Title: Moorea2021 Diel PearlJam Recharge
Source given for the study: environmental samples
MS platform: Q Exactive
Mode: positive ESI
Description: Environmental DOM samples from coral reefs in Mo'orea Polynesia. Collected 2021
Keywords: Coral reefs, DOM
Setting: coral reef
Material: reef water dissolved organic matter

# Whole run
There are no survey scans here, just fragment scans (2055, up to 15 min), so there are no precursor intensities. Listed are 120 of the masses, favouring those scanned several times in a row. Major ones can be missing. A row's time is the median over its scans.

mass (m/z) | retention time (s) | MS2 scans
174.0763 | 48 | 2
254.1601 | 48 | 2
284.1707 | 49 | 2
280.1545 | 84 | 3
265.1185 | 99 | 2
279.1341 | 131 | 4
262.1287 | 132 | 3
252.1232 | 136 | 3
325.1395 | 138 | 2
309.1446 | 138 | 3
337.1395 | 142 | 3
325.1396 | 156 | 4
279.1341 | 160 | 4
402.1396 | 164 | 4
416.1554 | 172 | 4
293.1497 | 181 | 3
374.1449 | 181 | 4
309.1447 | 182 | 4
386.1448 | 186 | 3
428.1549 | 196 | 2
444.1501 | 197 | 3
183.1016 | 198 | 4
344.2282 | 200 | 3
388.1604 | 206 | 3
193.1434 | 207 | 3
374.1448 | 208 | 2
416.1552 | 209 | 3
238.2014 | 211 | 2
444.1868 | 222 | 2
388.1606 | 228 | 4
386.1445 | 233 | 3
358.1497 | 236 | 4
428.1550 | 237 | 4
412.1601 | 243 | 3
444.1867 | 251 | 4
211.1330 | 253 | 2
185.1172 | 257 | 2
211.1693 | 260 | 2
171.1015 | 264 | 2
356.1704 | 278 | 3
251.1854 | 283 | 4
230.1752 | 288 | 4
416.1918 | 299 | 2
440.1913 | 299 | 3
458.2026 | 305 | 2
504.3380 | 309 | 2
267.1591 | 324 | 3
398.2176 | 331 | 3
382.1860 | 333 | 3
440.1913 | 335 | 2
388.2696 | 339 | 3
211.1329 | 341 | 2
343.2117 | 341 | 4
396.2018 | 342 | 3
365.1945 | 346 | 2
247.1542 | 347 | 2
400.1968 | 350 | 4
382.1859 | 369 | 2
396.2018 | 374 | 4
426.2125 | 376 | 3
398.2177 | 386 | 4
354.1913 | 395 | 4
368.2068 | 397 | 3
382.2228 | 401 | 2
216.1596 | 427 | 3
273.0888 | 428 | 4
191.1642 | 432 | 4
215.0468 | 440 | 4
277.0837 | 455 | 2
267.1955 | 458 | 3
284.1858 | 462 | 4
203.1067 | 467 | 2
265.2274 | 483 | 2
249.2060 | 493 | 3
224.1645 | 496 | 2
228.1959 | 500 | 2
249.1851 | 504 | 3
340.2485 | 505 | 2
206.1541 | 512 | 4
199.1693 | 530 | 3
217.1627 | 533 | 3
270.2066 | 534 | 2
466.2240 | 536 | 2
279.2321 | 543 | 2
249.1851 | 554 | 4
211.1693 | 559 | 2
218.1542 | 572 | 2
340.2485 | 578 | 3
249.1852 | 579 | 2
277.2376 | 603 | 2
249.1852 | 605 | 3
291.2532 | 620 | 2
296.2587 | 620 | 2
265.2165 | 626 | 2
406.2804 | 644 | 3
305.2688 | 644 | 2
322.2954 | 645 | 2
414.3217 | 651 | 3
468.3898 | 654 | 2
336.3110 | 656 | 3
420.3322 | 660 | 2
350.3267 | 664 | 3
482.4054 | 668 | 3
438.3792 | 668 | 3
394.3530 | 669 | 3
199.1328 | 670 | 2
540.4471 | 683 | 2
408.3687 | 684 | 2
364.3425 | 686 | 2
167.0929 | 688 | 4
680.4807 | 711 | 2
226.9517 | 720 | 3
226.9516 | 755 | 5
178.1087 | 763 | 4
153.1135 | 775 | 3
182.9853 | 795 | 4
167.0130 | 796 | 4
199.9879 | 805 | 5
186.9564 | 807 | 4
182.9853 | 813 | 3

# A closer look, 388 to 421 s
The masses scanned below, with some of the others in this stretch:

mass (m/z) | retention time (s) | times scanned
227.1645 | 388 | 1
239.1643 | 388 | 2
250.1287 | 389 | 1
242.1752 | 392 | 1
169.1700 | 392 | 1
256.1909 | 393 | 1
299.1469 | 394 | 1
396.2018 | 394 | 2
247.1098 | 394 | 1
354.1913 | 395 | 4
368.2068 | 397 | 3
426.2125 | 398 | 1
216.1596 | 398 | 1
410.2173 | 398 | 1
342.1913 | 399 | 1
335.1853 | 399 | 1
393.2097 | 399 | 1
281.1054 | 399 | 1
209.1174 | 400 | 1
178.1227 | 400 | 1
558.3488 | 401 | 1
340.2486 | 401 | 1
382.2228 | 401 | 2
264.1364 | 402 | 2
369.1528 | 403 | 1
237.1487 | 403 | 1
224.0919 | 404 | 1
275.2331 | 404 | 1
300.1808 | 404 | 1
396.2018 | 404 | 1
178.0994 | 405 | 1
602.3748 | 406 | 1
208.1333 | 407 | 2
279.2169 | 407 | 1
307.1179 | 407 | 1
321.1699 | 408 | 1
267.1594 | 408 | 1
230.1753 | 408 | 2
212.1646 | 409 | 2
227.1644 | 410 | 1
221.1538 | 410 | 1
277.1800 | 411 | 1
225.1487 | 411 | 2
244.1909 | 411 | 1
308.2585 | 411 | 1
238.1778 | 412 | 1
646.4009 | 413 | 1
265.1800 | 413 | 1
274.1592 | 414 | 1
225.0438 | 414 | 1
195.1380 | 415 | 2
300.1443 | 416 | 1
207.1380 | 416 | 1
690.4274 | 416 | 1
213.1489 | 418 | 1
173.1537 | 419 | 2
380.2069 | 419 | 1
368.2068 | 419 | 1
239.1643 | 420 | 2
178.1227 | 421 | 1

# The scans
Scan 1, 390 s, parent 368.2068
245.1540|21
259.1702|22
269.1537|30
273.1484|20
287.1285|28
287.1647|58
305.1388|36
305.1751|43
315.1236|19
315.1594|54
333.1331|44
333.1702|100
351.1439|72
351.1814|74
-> Likely formula C19H26O6 ([M+NH4]+, ion C19H30NO6+). Estimated probability 0.98.
Peak formulas, by exact mass:
245.1540: C16H21O2+
259.1702: C17H23O2+
269.1537: C18H21O2+
273.1484: C17H21O3+
287.1285: C17H19O4+
287.1647: C18H23O3+
305.1388: C17H21O5+
305.1751: C18H25O4+
315.1594: C19H23O4+
333.1702: C19H25O5+
351.1814: C19H27O6+

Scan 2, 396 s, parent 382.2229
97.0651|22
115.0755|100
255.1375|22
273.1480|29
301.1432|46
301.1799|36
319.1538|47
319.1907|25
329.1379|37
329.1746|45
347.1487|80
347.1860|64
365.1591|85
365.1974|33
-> Likely formula C20H28O6 ([M+NH4]+, ion C20H32NO6+). Estimated probability 0.96.
Peak formulas, by exact mass:
97.0651: C6H9O+
115.0755: C6H11O2+
255.1375: C17H19O2+
273.1480: C17H21O3+
301.1432: C18H21O4+
301.1799: C19H25O3+
319.1538: C18H23O5+
319.1907: C19H27O4+
329.1746: C20H25O4+
347.1860: C20H27O5+
365.1974: C20H29O6+

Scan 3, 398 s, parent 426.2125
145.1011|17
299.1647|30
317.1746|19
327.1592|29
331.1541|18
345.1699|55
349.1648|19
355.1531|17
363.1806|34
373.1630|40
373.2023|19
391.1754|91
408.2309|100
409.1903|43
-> Likely formula C21H28O8 ([M+NH4]+, ion C21H32NO8+). Estimated probability 0.95.
Peak formulas, by exact mass:
145.1011: C11H13+
299.1647: C19H23O3+
317.1746: C19H25O4+
327.1592: C20H23O4+
331.1541: C19H23O5+
345.1699: C20H25O5+
349.1648: C19H25O6+
363.1806: C20H27O6+
391.1754: C21H27O7+

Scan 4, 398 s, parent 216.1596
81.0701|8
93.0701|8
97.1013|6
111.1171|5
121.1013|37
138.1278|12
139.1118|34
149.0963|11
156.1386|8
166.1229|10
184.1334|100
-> Likely formula C11H21NO3 ([M+H]+, ion C11H22NO3+). Estimated probability 1.00. Class: Fatty Acyls.
Peak formulas, by exact mass:
81.0701: C6H9+
93.0701: C7H9+
97.1013: C7H13+
111.1171: C8H15+
121.1013: C9H13+
138.1278: C9H16N+
139.1118: C9H15O+
149.0963: C10H13O+
156.1386: C9H18NO+
166.1229: C10H16NO+
184.1334: C10H18NO2+

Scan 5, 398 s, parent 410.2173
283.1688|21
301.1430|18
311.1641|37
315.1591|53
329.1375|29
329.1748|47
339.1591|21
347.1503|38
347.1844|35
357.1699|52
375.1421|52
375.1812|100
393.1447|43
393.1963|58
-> Likely formula C21H28O7 ([M+NH4]+, ion C21H32NO7+). Estimated probability 0.95.
Peak formulas, by exact mass:
283.1688: C19H23O2+
301.1430: C18H21O4+
311.1641: C20H23O3+
315.1591: C19H23O4+
329.1748: C20H25O4+
339.1591: C21H23O4+
347.1503: C19H23O6+
357.1699: C21H25O5+
375.1812: C21H27O6+

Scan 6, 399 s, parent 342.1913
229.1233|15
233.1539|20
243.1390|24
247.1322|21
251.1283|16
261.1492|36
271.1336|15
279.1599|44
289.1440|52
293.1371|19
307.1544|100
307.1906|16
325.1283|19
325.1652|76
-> Likely formula C17H24O6 ([M+NH4]+, ion C17H28NO6+). Estimated probability 0.97.
Peak formulas, by exact mass:
229.1233: C15H17O2+
233.1539: C15H21O2+
243.1390: C16H19O2+
247.1322: C15H19O3+
251.1283: C14H19O4+
261.1492: C16H21O3+
271.1336: C17H19O3+
279.1599: C16H23O4+
289.1440: C17H21O4+
307.1544: C17H23O5+
325.1652: C17H25O6+

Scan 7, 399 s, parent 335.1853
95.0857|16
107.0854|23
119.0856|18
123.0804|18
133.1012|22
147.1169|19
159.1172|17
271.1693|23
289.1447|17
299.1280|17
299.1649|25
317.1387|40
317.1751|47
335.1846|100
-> Composition C19H27O5+; not identified further. Estimated probability 1.00.
Peak formulas, by exact mass:
95.0857: C7H11+
107.0854: C8H11+
119.0856: C9H11+
123.0804: C8H11O+
133.1012: C10H13+
147.1169: C11H15+
159.1172: C12H15+
271.1693: C18H23O2+
289.1447: C17H21O4+
299.1649: C19H23O3+
317.1751: C19H25O4+
335.1846: C19H27O5+ (precursor)

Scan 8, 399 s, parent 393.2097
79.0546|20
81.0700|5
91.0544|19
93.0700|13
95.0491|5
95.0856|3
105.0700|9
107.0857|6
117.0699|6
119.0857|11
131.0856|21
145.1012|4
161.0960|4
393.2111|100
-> Tentative formulas, best first: C22H33O4S+, score 0.78. Under C22H33O4S+: assigned product ions: 161.0960 C11H13O+, 145.1012 C11H13+, 131.0856 C10H11+, 119.0857 C9H11+, 117.0699 C9H9+, 107.0857 C8H11+, 105.0700 C8H9+, 95.0856 C7H11+, 95.0491 C6H7O+, 93.0700 C7H9+, 91.0544 C7H7+, 81.0700 C6H9+, 79.0546 C6H7+.

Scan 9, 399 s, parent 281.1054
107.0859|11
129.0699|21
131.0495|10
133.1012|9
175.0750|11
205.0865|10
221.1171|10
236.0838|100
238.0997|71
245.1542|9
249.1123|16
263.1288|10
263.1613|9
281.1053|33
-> Ion formula probably C14H18ClN2O2+. Estimated probability 0.78.
Peak formulas, by exact mass:
107.0859: C8H11+
129.0699: C10H9+
131.0495: C9H7O+
133.1012: C10H13+
175.0750: C11H11O2+
236.0838: C13H15ClNO+
238.0997: C13H17ClNO+
281.1053: C14H18ClN2O2+ (precursor)

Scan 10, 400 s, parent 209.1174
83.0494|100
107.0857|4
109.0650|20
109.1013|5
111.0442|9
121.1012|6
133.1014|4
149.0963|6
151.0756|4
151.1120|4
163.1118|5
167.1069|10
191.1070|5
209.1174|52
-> Composition C12H17O3+; not identified further. Estimated probability 0.99.
Peak formulas, by exact mass:
83.0494: C5H7O+
107.0857: C8H11+
109.0650: C7H9O+
109.1013: C8H13+
111.0442: C6H7O2+
121.1012: C9H13+
133.1014: C10H13+
149.0963: C10H13O+
151.0756: C9H11O2+
151.1120: C10H15O+
163.1118: C11H15O+
167.1069: C10H15O2+
191.1070: C12H15O2+
209.1174: C12H17O3+ (precursor)

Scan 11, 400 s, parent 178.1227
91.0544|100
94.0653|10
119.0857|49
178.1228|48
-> Likely formula C11H15NO ([M+H]+, ion C11H16NO+). Estimated probability 0.93. Class: Benzene and substituted derivatives.
Peak formulas, by exact mass:
91.0544: C7H7+
94.0653: C6H8N+
119.0857: C9H11+
178.1228: C11H16NO+ (precursor)
Candidates for C11H15NO [M+H]+, with the chance of each:
CC(=O)NC(C)Cc1ccccc1 0.29
other 0.71

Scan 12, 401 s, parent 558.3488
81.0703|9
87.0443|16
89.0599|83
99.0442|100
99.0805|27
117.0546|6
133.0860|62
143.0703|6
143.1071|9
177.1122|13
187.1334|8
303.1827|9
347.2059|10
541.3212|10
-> Likely formula C25H48O12 ([M+NH4]+, ion C25H52NO12+). Estimated probability 0.98.
Peak formulas, by exact mass:
81.0703: C6H9+
87.0443: C4H7O2+
89.0599: C4H9O2+
99.0442: C5H7O2+
99.0805: C6H11O+
117.0546: C5H9O3+
133.0860: C6H13O3+
143.0703: C7H11O3+
143.1071: C8H15O2+
177.1122: C8H17O4+
187.1334: C10H19O3+
541.3212: C25H49O12+

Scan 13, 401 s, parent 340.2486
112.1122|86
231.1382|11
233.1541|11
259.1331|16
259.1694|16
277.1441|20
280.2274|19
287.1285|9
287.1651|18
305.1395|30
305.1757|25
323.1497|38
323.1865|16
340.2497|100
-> Ion formula probably C19H34NO4+.

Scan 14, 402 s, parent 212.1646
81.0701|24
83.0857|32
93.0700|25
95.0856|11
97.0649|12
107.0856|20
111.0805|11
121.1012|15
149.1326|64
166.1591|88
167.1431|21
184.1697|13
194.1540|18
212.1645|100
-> Composition C12H22NO2+; not identified further. Estimated probability 1.00.
Peak formulas, by exact mass:
81.0701: C6H9+
83.0857: C6H11+
93.0700: C7H9+
95.0856: C7H11+
97.0649: C6H9O+
107.0856: C8H11+
111.0805: C7H11O+
121.1012: C9H13+
149.1326: C11H17+
166.1591: C11H20N+
167.1431: C11H19O+
184.1697: C11H22NO+
194.1540: C12H20NO+
212.1645: C12H22NO2+ (precursor)

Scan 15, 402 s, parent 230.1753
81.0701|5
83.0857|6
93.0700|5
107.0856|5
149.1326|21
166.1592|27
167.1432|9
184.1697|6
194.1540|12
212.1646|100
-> Likely formula C12H23NO3 ([M+H]+, ion C12H24NO3+). Estimated probability 0.98. Class: Fatty Acyls.
Peak formulas, by exact mass:
81.0701: C6H9+
83.0857: C6H11+
93.0700: C7H9+
107.0856: C8H11+
149.1326: C11H17+
166.1592: C11H20N+
167.1432: C11H19O+
184.1697: C11H22NO+
194.1540: C12H20NO+
212.1646: C12H22NO2+
Candidates for C12H23NO3 [M+H]+, with the chance of each:
12-amino-12-oxododecanoic acid, NC(=O)CCCCCCCCCCC(=O)O (in silico) 0.21
other 0.79

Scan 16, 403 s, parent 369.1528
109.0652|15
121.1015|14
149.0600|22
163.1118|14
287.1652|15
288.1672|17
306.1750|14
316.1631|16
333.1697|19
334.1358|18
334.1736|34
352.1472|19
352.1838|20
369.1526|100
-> Likely formula C16H26O8 ([M+Na]+, ion C16H26NaO8+). This ion alone may not settle the call. Estimated probability 0.84.
Peak formulas, by exact mass:
109.0652: C7H9O+
121.1015: C9H13+
149.0600: C9H9O2+
163.1118: C11H15O+
369.1526: C16H26NaO8+ (precursor)

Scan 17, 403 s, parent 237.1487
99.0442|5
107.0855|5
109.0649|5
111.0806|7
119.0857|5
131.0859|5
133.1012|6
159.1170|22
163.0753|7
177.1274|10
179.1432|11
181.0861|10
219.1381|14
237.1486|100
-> Likely formula C14H20O3 ([M+H]+, ion C14H21O3+). Estimated probability 0.88.
Peak formulas, by exact mass:
99.0442: C5H7O2+
107.0855: C8H11+
109.0649: C7H9O+
111.0806: C7H11O+
119.0857: C9H11+
131.0859: C10H11+
133.1012: C10H13+
159.1170: C12H15+
163.0753: C10H11O2+
177.1274: C12H17O+
179.1432: C12H19O+
181.0861: C10H13O3+
219.1381: C14H19O2+
237.1486: C14H21O3+ (precursor)

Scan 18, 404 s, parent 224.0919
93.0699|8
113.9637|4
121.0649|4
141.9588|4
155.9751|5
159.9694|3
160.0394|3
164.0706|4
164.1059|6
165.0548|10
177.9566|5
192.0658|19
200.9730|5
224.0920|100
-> Composition C11H14NO4+; not identified further. Estimated probability 0.97.
Peak formulas, by exact mass:
93.0699: C7H9+
121.0649: C8H9O+
160.0394: C9H6NO2+
164.0706: C9H10NO2+
165.0548: C9H9O3+
192.0658: C10H10NO3+
224.0920: C11H14NO4+ (precursor)

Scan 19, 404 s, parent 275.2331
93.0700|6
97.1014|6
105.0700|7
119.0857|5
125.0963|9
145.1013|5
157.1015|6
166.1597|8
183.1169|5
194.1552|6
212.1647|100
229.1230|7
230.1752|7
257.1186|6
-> Likely formula C14H27NO3 ([M+NH4]+, ion C14H31N2O3+). A better scan would help confirm this. Estimated probability 0.71.
Peak formulas, by exact mass:
93.0700: C7H9+
97.1014: C7H13+
105.0700: C8H9+
119.0857: C9H11+
125.0963: C8H13O+
145.1013: C11H13+
166.1597: C11H20N+
212.1647: C12H22NO2+
230.1752: C12H24NO3+
Candidates for C14H27NO3 [M+NH4]+, with the chance of each:
12-(dimethylamino)-12-oxododecanoic acid, CN(C)C(=O)CCCCCCCCCCC(=O)O 0.22
12-(ethylamino)-12-oxododecanoic acid, CCNC(=O)CCCCCCCCCCC(=O)O 0.19
N-Lauroylglycine, CCCCCCCCCCCC(=O)NCC(=O)O 0.03
other 0.56

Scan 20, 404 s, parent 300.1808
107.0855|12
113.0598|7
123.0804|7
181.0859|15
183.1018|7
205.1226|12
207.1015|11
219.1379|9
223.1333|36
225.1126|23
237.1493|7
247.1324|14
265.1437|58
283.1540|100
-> Likely formula C15H22O5 ([M+NH4]+, ion C15H26NO5+). Estimated probability 0.98.
Peak formulas, by exact mass:
107.0855: C8H11+
113.0598: C6H9O2+
123.0804: C8H11O+
181.0859: C10H13O3+
183.1018: C10H15O3+
205.1226: C13H17O2+
207.1015: C12H15O3+
219.1379: C14H19O2+
223.1333: C13H19O3+
225.1126: C12H17O4+
237.1493: C14H21O3+
247.1324: C15H19O3+
265.1437: C15H21O4+
283.1540: C15H23O5+

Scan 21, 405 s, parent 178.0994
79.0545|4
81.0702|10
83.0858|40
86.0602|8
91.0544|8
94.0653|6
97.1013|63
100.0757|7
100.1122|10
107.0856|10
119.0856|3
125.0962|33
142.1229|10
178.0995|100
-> [M+H]+ of C8H16ClNO; best candidate, uncertain: 8-chlorooctanamide, NC(=O)CCCCCCCCl. Estimated probability 0.64. Class: Fatty Acyls.
Peak formulas, by exact mass:
79.0545: C6H7+
81.0702: C6H9+
83.0858: C6H11+
86.0602: C4H8NO+
97.1013: C7H13+
100.0757: C5H10NO+
100.1122: C6H14N+
142.1229: C8H16NO+
178.0995: C8H17ClNO+ (precursor)
Candidates for C8H16ClNO [M+H]+, with the chance of each:
8-chlorooctanamide, NC(=O)CCCCCCCCl 0.64
other 0.36

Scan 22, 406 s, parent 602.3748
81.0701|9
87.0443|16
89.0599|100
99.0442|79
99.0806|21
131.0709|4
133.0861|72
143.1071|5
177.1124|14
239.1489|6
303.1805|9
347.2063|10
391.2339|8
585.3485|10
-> Likely formula C27H52O13 ([M+NH4]+, ion C27H56NO13+). Estimated probability 1.00.
Peak formulas, by exact mass:
81.0701: C6H9+
87.0443: C4H7O2+
89.0599: C4H9O2+
99.0442: C5H7O2+
99.0806: C6H11O+
131.0709: C6H11O3+
133.0861: C6H13O3+
143.1071: C8H15O2+
177.1124: C8H17O4+
239.1489: C10H23O6+
303.1805: C15H27O6+
585.3485: C27H53O13+

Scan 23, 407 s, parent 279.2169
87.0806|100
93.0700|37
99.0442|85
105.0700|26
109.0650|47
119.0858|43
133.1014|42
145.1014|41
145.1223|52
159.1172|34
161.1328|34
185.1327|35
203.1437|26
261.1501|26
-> Likely formula C14H30O5 ([M+H]+, ion C14H31O5+). Estimated probability 0.92.
Peak formulas, by exact mass:
87.0806: C5H11O+
93.0700: C7H9+
99.0442: C5H7O2+
105.0700: C8H9+
109.0650: C7H9O+
119.0858: C9H11+
133.1014: C10H13+
145.1014: C11H13+
145.1223: C8H17O2+
161.1328: C12H17+
Candidates for C14H30O5 [M+H]+, with the chance of each:
CCOCC(C)OCC(C)OCC(C)OCC(C)O 0.12
2-[2-[2-(2-ethoxypropoxy)propoxy]propoxy]propan-1-ol, CCOC(C)COC(C)COC(C)COC(C)CO 0.10
other 0.78

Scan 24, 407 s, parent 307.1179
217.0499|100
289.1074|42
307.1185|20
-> Likely formula C16H18O6 ([M+H]+, ion C16H19O6+). Estimated probability 0.94.
Peak formulas, by exact mass:
217.0499: C12H9O4+
289.1074: C16H17O5+
307.1185: C16H19O6+ (precursor)

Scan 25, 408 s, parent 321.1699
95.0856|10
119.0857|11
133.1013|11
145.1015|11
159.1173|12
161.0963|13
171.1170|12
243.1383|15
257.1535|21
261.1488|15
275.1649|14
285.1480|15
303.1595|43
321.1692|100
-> Likely formula C18H24O5 ([M+H]+, ion C18H25O5+). Estimated probability 0.86.
Peak formulas, by exact mass:
95.0856: C7H11+
119.0857: C9H11+
133.1013: C10H13+
145.1015: C11H13+
159.1173: C12H15+
161.0963: C11H13O+
171.1170: C13H15+
243.1383: C16H19O2+
257.1535: C17H21O2+
261.1488: C16H21O3+
275.1649: C17H23O3+
285.1480: C18H21O3+
303.1595: C18H23O4+
321.1692: C18H25O5+ (precursor)

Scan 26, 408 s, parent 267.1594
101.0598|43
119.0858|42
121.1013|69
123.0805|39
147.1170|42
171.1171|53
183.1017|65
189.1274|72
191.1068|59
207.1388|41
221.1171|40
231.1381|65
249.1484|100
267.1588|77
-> Composition C15H23O4+; not identified further. Estimated probability 1.00. Class: Prenol lipids.
Peak formulas, by exact mass:
101.0598: C5H9O2+
119.0858: C9H11+
121.1013: C9H13+
123.0805: C8H11O+
147.1170: C11H15+
171.1171: C13H15+
183.1017: C10H15O3+
189.1274: C13H17O+
191.1068: C12H15O2+
207.1388: C13H19O2+
221.1171: C13H17O3+
231.1381: C15H19O2+
249.1484: C15H21O3+
267.1588: C15H23O4+ (precursor)

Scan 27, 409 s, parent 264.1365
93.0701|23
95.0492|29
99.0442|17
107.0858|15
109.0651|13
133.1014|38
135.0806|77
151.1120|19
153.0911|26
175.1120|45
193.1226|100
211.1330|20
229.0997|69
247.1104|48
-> Ion formula probably C12H23ClNO3+. Estimated probability 0.72.
Peak formulas, by exact mass:
93.0701: C7H9+
95.0492: C6H7O+
99.0442: C5H7O2+
107.0858: C8H11+
109.0651: C7H9O+
133.1014: C10H13+
135.0806: C9H11O+
151.1120: C10H15O+
153.0911: C9H13O2+
229.0997: C12H18ClO2+
247.1104: C12H20ClO3+

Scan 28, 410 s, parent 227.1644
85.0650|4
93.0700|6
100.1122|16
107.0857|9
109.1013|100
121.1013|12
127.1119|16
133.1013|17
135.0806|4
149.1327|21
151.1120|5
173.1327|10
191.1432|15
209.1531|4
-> Composition C13H23O3+; not identified further. Estimated probability 1.00.
Peak formulas, by exact mass:
85.0650: C5H9O+
93.0700: C7H9+
107.0857: C8H11+
109.1013: C8H13+
121.1013: C9H13+
127.1119: C8H15O+
133.1013: C10H13+
149.1327: C11H17+
151.1120: C10H15O+
173.1327: C13H17+
191.1432: C13H19O+
209.1531: C13H21O2+

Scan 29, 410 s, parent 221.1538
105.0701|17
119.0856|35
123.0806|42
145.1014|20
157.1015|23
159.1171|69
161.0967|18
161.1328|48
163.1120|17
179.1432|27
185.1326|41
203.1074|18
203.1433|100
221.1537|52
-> Composition C14H21O2+; not identified further. Estimated probability 0.99.
Peak formulas, by exact mass:
105.0701: C8H9+
119.0856: C9H11+
123.0806: C8H11O+
145.1014: C11H13+
157.1015: C12H13+
159.1171: C12H15+
161.0967: C11H13O+
161.1328: C12H17+
163.1120: C11H15O+
179.1432: C12H19O+
185.1326: C14H17+
203.1433: C14H19O+
221.1537: C14H21O2+ (precursor)

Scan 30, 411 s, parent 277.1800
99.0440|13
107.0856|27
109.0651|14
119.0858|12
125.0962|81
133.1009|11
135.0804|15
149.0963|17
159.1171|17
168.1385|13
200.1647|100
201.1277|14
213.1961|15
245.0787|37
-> Likely formula C17H24O3 ([M+H]+, ion C17H25O3+). Estimated probability 0.84.
Peak formulas, by exact mass:
99.0440: C5H7O2+
107.0856: C8H11+
109.0651: C7H9O+
119.0858: C9H11+
125.0962: C8H13O+
133.1009: C10H13+
135.0804: C9H11O+
149.0963: C10H13O+
159.1171: C12H15+
201.1277: C14H17O+

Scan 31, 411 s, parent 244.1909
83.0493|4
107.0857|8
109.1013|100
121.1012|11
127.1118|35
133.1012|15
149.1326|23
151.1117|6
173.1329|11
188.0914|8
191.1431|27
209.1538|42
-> Composition C13H26NO3+; not identified further. Estimated probability 1.00.
Peak formulas, by exact mass:
83.0493: C5H7O+
107.0857: C8H11+
109.1013: C8H13+
121.1012: C9H13+
127.1118: C8H15O+
133.1012: C10H13+
149.1326: C11H17+
151.1117: C10H15O+
173.1329: C13H17+
191.1431: C13H19O+
209.1538: C13H21O2+

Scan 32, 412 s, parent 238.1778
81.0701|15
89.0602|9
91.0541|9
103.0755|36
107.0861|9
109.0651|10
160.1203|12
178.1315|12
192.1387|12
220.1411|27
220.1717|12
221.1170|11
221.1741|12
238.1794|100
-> Composition C12H25NNaO2+; not identified further. This ion alone may not settle the call.

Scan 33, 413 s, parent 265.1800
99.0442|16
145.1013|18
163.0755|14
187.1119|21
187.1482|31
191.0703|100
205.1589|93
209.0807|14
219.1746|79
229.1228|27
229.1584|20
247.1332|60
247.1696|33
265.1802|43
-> Composition C16H25O3+; not identified further. Estimated probability 0.99.
Peak formulas, by exact mass:
99.0442: C5H7O2+
145.1013: C11H13+
163.0755: C10H11O2+
187.1119: C13H15O+
187.1482: C14H19+
205.1589: C14H21O+
219.1746: C15H23O+
229.1584: C16H21O+
247.1696: C16H23O2+
265.1802: C16H25O3+ (precursor)

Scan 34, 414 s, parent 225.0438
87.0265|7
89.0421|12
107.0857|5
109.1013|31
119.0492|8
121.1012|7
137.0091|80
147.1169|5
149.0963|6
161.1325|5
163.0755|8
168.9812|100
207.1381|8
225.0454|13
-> Losses from the precursor: C4H8 to 168.9812.

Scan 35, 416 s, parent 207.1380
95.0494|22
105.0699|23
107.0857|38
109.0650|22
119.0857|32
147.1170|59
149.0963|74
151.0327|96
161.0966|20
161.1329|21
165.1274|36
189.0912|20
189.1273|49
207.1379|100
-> Composition C13H19O2+; not identified further. Estimated probability 1.00.
Peak formulas, by exact mass:
95.0494: C6H7O+
105.0699: C8H9+
107.0857: C8H11+
109.0650: C7H9O+
119.0857: C9H11+
147.1170: C11H15+
149.0963: C10H13O+
161.0966: C11H13O+
161.1329: C12H17+
165.1274: C11H17O+
189.1273: C13H17O+
207.1379: C13H19O2+ (precursor)

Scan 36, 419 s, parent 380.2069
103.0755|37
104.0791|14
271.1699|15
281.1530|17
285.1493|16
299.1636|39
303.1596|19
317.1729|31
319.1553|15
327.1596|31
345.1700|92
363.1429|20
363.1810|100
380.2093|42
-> Likely formula C20H26O6 ([M+NH4]+, ion C20H30NO6+). Estimated probability 0.97.
Peak formulas, by exact mass:
103.0755: C5H11O2+
271.1699: C18H23O2+
281.1530: C19H21O2+
285.1493: C18H21O3+
299.1636: C19H23O3+
303.1596: C18H23O4+
319.1553: C18H23O5+
327.1596: C20H23O4+
345.1700: C20H25O5+
363.1810: C20H27O6+
380.2093: C20H30NO6+ (precursor)

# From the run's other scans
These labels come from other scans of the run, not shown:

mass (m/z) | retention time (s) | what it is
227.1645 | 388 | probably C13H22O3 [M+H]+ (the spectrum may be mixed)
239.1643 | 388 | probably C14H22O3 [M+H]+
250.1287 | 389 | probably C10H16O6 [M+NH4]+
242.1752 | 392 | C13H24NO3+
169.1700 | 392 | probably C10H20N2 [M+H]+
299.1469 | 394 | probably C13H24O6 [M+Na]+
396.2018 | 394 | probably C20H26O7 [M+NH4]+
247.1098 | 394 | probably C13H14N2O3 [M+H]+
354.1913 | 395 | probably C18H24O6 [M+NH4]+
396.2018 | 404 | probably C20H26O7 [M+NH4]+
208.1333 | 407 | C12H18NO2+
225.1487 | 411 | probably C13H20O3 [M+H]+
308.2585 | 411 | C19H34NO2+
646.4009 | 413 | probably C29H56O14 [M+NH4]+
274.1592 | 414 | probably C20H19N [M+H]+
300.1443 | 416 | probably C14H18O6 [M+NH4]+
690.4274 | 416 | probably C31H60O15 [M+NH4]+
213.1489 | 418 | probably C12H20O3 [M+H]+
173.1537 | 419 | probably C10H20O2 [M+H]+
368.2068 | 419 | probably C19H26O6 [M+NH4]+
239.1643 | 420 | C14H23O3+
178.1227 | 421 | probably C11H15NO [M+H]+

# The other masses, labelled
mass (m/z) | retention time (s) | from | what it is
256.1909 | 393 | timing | probably [M+NH4]+ of the molecule that gives 239.1643 (C14H22O3)
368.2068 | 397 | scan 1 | probably C19H26O6 [M+NH4]+
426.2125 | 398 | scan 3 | probably C21H28O8 [M+NH4]+
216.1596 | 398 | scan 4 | probably C11H21NO3 [M+H]+
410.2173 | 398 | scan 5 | probably C21H28O7 [M+NH4]+
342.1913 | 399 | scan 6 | probably C17H24O6 [M+NH4]+
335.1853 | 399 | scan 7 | C19H27O5+
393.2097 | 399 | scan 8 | unknown
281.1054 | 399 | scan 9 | tentatively C14H18ClN2O2+
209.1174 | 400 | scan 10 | C12H17O3+
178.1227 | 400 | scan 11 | probably C11H15NO [M+H]+
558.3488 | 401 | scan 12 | probably C25H48O12 [M+NH4]+
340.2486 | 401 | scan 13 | tentatively C19H34NO4+
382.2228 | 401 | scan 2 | probably C20H28O6 [M+NH4]+
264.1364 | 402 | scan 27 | tentatively C12H23ClNO3+
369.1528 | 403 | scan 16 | probably C16H26O8 [M+Na]+
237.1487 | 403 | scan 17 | probably C14H20O3 [M+H]+
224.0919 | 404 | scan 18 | C11H14NO4+
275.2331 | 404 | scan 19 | probably C14H27NO3 [M+NH4]+
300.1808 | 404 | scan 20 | probably C15H22O5 [M+NH4]+
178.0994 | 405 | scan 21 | tentatively 8-chlorooctanamide, C8H16ClNO [M+H]+
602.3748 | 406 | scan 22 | probably C27H52O13 [M+NH4]+
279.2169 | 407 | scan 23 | probably C14H30O5 [M+H]+
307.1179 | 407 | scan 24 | probably C16H18O6 [M+H]+
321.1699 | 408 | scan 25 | probably C18H24O5 [M+H]+
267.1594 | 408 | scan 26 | C15H23O4+
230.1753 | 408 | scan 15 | probably C12H23NO3 [M+H]+
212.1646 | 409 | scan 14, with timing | probably [M+H-H2O]+ of the molecule that gives 230.1753 (C12H23NO3)
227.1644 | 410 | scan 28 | C13H23O3+
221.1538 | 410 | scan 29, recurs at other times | C14H21O2+ (perhaps background, or a peak's tail)
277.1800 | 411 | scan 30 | probably C17H24O3 [M+H]+
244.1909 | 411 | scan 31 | C13H26NO3+
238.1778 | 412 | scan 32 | probably C12H25NNaO2+
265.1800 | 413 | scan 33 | C16H25O3+
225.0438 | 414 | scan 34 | unknown
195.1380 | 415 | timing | probably [M+H-H2O]+ of the molecule that gives 213.1489 (C12H20O3)
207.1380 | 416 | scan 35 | C13H19O2+
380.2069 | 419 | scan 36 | probably C20H26O6 [M+NH4]+

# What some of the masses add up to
- At 388 s, 2 masses probably come from one molecule, C14H22O3: 239.1643 [M+H]+ and 256.1909 [M+NH4]+.
- At 408 s, 2 masses probably come from one molecule, C12H23NO3: 230.1753 [M+H]+ and 212.1646 [M+H-H2O]+.
- At 418 s, 2 masses probably come from one molecule, C12H20O3: 213.1489 [M+H]+ and 195.1380 [M+H-H2O]+.